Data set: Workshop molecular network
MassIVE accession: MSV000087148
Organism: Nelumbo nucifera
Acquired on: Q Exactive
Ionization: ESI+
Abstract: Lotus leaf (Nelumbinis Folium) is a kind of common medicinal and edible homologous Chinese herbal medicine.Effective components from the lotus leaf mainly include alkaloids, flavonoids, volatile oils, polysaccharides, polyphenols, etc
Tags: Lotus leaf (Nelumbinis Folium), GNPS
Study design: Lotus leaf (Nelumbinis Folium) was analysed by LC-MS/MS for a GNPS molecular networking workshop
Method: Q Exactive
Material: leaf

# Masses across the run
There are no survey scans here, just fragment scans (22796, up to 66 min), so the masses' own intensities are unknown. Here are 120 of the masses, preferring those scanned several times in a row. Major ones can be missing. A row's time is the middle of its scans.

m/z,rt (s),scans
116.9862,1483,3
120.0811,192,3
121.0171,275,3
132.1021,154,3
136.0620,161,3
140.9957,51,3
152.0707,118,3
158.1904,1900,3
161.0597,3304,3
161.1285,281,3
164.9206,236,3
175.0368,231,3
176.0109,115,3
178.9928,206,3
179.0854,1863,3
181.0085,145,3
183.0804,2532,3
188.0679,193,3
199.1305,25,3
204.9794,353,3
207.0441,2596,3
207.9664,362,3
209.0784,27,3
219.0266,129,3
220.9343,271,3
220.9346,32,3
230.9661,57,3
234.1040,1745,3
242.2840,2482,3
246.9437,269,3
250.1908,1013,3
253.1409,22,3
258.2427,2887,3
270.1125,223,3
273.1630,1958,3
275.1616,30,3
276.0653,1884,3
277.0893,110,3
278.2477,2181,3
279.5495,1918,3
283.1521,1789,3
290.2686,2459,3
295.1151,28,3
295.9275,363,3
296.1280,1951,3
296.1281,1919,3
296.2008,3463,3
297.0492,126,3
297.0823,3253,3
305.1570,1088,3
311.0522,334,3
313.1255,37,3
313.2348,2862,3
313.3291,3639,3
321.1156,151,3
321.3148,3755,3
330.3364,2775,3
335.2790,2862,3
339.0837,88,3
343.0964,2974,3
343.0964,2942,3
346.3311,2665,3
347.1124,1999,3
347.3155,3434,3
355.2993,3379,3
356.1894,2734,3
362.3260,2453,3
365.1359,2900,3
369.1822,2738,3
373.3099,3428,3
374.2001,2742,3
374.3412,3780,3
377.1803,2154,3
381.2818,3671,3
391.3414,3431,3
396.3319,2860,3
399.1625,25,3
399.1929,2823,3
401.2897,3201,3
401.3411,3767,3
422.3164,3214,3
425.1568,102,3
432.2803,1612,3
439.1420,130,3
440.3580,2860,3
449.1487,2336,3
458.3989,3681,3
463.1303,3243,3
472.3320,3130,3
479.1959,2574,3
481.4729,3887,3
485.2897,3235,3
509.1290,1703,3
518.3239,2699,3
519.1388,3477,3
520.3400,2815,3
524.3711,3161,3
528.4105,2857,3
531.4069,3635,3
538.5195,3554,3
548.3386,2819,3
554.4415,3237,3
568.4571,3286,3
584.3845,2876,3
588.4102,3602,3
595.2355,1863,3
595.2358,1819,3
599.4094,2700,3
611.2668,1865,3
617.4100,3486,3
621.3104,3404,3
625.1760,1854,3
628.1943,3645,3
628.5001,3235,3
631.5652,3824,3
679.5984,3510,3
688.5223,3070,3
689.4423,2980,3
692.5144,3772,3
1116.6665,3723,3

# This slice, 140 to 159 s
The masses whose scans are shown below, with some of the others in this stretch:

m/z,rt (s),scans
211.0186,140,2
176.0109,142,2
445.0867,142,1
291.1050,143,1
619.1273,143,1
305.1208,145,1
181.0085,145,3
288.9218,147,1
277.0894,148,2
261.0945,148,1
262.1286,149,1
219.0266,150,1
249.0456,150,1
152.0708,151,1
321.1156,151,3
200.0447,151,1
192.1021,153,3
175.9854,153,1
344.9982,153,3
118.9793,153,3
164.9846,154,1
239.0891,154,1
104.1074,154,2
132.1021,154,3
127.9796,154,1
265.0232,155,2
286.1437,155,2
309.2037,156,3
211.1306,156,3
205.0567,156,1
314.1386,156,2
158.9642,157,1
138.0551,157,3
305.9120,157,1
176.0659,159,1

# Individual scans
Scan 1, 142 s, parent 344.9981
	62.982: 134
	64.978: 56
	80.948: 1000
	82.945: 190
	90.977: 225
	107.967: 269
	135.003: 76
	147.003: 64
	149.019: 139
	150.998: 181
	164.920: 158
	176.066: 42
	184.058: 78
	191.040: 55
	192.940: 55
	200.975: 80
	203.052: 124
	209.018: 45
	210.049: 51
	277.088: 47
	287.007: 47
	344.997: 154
Likely inorganic or metal-containing ion.

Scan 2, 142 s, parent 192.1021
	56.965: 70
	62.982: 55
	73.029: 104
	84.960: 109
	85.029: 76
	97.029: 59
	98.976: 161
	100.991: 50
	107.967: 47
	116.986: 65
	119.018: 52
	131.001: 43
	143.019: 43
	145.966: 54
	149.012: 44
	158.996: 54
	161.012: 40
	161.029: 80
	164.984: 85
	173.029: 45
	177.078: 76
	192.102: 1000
By mass alone: 97.029 C5H5O2+, 85.029 C4H5O2+, 73.029 C3H5O2+.

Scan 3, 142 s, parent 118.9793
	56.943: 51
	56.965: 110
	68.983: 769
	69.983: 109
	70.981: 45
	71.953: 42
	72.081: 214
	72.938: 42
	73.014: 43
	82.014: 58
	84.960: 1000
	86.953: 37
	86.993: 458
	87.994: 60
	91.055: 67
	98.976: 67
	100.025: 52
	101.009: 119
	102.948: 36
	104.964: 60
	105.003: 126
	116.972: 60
Likely inorganic or metal-containing ion.

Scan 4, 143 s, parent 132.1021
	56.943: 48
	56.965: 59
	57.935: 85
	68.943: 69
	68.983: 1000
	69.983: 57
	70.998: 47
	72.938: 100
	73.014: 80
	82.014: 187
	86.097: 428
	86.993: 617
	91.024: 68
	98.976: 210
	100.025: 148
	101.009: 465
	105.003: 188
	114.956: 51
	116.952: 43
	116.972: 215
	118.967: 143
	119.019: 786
Ion C6H14NO2+, likely [M+H]+ of C6H13NO2; structure open. Much of the strong signal is not assigned to this ion.

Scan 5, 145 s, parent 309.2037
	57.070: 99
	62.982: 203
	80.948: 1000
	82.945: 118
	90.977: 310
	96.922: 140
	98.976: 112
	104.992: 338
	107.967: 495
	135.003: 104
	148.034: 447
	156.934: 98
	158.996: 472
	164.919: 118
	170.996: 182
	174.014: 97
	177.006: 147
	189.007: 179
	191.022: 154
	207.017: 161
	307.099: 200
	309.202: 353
Best ion formula, uncertain: C16H30NaO4+. The call may need more than this one scan. Much of the strong signal is not assigned to this ion.

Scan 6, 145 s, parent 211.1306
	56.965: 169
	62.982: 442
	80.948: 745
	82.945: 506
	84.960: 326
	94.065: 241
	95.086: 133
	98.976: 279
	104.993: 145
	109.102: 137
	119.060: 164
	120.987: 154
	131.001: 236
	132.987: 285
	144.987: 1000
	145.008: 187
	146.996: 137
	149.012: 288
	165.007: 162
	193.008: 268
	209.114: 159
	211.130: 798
Unassigned.

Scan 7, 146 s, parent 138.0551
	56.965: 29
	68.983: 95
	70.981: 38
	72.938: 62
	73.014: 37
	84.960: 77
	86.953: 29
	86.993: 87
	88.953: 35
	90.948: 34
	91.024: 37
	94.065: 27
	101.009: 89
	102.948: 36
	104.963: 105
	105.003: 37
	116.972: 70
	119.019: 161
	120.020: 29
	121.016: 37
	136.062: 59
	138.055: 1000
Best ion formula, uncertain: C7H8NO2+. The call may need more than this one scan.

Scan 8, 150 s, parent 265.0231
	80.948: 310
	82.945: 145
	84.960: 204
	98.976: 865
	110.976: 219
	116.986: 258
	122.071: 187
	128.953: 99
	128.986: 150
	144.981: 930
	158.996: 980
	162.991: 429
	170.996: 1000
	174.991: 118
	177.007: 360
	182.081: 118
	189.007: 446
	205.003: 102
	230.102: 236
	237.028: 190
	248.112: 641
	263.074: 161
Reads as calcium adduct ion (CaC7H13O8+).

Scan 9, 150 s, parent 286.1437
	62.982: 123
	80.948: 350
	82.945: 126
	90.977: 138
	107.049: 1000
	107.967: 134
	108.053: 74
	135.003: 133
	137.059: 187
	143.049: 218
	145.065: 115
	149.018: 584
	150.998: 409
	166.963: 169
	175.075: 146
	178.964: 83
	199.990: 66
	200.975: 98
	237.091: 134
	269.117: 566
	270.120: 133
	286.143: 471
Composition C17H20NO3+; not identified further.
Peaks:
  107.049 C7H7O+ loss of C10H13NO2
  137.059 C8H9O2+ loss of C9H11NO
  143.049 C10H7O+ loss of C7H13NO2
  145.065 C10H9O+ loss of C7H11NO2
  175.075 C11H11O2+ loss of C6H9NO
  237.091 C16H13O2+
  269.117 C17H17O3+ loss of NH3
  286.143 C17H20NO3+ (precursor)

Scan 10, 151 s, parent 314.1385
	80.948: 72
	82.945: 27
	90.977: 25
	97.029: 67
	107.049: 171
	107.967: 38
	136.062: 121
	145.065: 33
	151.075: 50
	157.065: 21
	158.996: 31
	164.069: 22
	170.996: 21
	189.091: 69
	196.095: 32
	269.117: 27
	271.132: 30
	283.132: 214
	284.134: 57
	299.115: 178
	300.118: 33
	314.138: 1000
Ion C18H20NO4+, likely [M+H]+ of C18H19NO4; structure open.
Peaks:
  97.029 C5H5O2+
  107.049 C7H7O+
  136.062 C4H10NO4+ loss of C14H10
  145.065 C10H9O+ loss of C8H11NO3
  151.075 C9H11O2+ loss of C9H9NO2
  157.065 C11H9O+ loss of C7H11NO3
  189.091 C12H13O2+ loss of C6H7NO2
  269.117 C17H17O3+ loss of CH3NO
  271.132 C17H19O3+ loss of HNCO
  299.115 C17H17NO4+•
  314.138 C18H20NO4+ (precursor)

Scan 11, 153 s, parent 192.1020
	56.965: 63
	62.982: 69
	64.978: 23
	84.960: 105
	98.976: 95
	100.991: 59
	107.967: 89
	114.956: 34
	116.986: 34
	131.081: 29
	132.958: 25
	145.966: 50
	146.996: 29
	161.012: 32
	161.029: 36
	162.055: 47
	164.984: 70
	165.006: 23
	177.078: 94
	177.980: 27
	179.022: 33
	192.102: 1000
No confident match or formula.

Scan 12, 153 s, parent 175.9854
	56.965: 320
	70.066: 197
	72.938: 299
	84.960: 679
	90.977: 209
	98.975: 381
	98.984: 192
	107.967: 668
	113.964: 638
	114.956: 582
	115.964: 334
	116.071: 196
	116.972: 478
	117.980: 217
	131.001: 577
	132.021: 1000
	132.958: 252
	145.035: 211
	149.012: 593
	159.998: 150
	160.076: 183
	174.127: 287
Likely inorganic or metal-containing ion.

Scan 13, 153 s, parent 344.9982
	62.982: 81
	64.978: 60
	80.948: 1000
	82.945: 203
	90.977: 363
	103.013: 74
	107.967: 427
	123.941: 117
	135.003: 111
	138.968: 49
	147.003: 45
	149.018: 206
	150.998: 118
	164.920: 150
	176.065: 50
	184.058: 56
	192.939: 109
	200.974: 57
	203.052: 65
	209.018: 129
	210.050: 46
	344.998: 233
Likely inorganic or metal-containing ion.

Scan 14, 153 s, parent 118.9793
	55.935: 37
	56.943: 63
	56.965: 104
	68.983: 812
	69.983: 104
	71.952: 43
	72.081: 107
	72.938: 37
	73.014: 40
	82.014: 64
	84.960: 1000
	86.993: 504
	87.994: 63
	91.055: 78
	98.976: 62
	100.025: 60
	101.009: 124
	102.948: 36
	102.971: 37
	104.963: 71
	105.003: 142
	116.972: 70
Likely inorganic or metal-containing ion.

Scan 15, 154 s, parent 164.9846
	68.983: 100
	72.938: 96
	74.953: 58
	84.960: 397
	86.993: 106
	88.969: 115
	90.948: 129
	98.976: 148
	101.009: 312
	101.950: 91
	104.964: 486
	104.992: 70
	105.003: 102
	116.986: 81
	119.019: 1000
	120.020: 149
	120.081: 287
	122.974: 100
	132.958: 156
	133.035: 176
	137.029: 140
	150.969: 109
Mass differences fit CH4O to 132.958, C2H2O to 122.974, C2H4O2 to 104.964.

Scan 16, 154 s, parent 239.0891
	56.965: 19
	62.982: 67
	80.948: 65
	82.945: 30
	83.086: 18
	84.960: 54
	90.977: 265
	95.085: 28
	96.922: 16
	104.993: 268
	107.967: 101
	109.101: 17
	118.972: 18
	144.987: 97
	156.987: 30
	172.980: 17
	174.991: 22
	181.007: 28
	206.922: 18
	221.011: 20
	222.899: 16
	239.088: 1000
By mass alone: 109.101 C8H13+, 95.085 C7H11+, 83.086 C6H11+.

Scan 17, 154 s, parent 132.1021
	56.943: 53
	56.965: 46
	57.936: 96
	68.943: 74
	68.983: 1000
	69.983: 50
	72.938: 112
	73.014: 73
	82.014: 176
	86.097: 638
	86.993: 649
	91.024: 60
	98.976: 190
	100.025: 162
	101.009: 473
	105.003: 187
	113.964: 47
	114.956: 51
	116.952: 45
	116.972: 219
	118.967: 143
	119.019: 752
Ion C6H14NO2+, likely [M+H]+ of C6H13NO2; structure open. Much of the strong signal is not assigned to this ion.

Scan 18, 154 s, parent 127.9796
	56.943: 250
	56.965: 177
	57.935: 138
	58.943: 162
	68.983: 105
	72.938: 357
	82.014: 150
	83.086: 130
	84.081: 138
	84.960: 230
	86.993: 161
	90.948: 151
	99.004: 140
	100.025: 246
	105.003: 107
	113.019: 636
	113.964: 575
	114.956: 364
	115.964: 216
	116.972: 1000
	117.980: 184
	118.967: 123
Likely inorganic or metal-containing ion.

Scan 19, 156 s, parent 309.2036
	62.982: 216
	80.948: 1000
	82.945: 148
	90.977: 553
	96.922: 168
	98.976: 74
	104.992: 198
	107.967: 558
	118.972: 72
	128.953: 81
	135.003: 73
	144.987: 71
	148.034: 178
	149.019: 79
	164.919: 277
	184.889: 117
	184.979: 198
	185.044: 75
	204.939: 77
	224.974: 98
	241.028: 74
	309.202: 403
Unknown.

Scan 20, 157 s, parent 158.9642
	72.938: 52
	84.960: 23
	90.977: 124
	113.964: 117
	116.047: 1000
Likely salt cluster ion.

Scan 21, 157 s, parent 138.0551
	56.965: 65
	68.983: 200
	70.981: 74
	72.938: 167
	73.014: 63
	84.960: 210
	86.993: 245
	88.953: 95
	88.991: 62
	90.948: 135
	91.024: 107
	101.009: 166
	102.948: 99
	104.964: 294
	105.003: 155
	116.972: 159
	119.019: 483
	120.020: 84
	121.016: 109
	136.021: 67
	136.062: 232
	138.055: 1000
Best ion formula, uncertain: C7H8NO2+. The call may need more than this one scan. Much of the strong signal is not assigned to this ion.

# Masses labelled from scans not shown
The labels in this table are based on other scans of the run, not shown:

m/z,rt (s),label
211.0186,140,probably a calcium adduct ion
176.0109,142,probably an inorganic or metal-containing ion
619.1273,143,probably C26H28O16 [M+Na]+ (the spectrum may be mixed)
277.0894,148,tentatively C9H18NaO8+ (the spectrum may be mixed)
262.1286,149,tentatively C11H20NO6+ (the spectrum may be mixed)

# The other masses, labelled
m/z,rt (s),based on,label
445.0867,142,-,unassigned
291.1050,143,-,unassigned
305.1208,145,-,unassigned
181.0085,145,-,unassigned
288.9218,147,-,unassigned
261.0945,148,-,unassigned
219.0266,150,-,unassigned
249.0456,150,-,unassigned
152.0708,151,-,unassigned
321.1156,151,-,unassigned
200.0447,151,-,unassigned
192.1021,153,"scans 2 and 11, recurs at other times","unassigned (perhaps background, or a peak's tail)"
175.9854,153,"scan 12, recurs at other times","probably an inorganic or metal-containing ion (perhaps background, or a peak's tail)"
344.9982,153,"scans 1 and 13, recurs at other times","probably an inorganic or metal-containing ion (perhaps background, or a peak's tail)"
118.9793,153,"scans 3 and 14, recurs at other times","probably an inorganic or metal-containing ion (perhaps background, or a peak's tail)"
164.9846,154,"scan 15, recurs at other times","unassigned (perhaps background, or a peak's tail)"
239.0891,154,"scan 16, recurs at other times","unassigned (perhaps background, or a peak's tail)"
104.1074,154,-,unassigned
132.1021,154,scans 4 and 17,probably C6H13NO2 [M+H]+ (the spectrum may be mixed)
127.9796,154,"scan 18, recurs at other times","probably an inorganic or metal-containing ion (perhaps background, or a peak's tail)"
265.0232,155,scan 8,probably a calcium adduct ion
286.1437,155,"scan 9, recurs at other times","C17H20NO3+ (perhaps background, or a peak's tail)"
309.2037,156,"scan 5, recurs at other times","tentatively C16H30NaO4+ (the spectrum may be mixed) (perhaps background, or a peak's tail)"
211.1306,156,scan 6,unassigned
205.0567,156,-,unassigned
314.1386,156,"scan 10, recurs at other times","probably C18H19NO4 [M+H]+ (perhaps background, or a peak's tail)"
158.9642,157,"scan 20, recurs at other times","probably a salt cluster ion (perhaps background, or a peak's tail)"
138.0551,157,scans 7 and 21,tentatively C7H8NO2+
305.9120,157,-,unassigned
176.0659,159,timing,probably [M+2Na-H]+ of the molecule that gives 132.1021 (C6H13NO2)

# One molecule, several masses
- At 154 s, 2 masses probably come from one molecule, C6H13NO2: 132.1021 [M+H]+ and 176.0659 [M+2Na-H]+.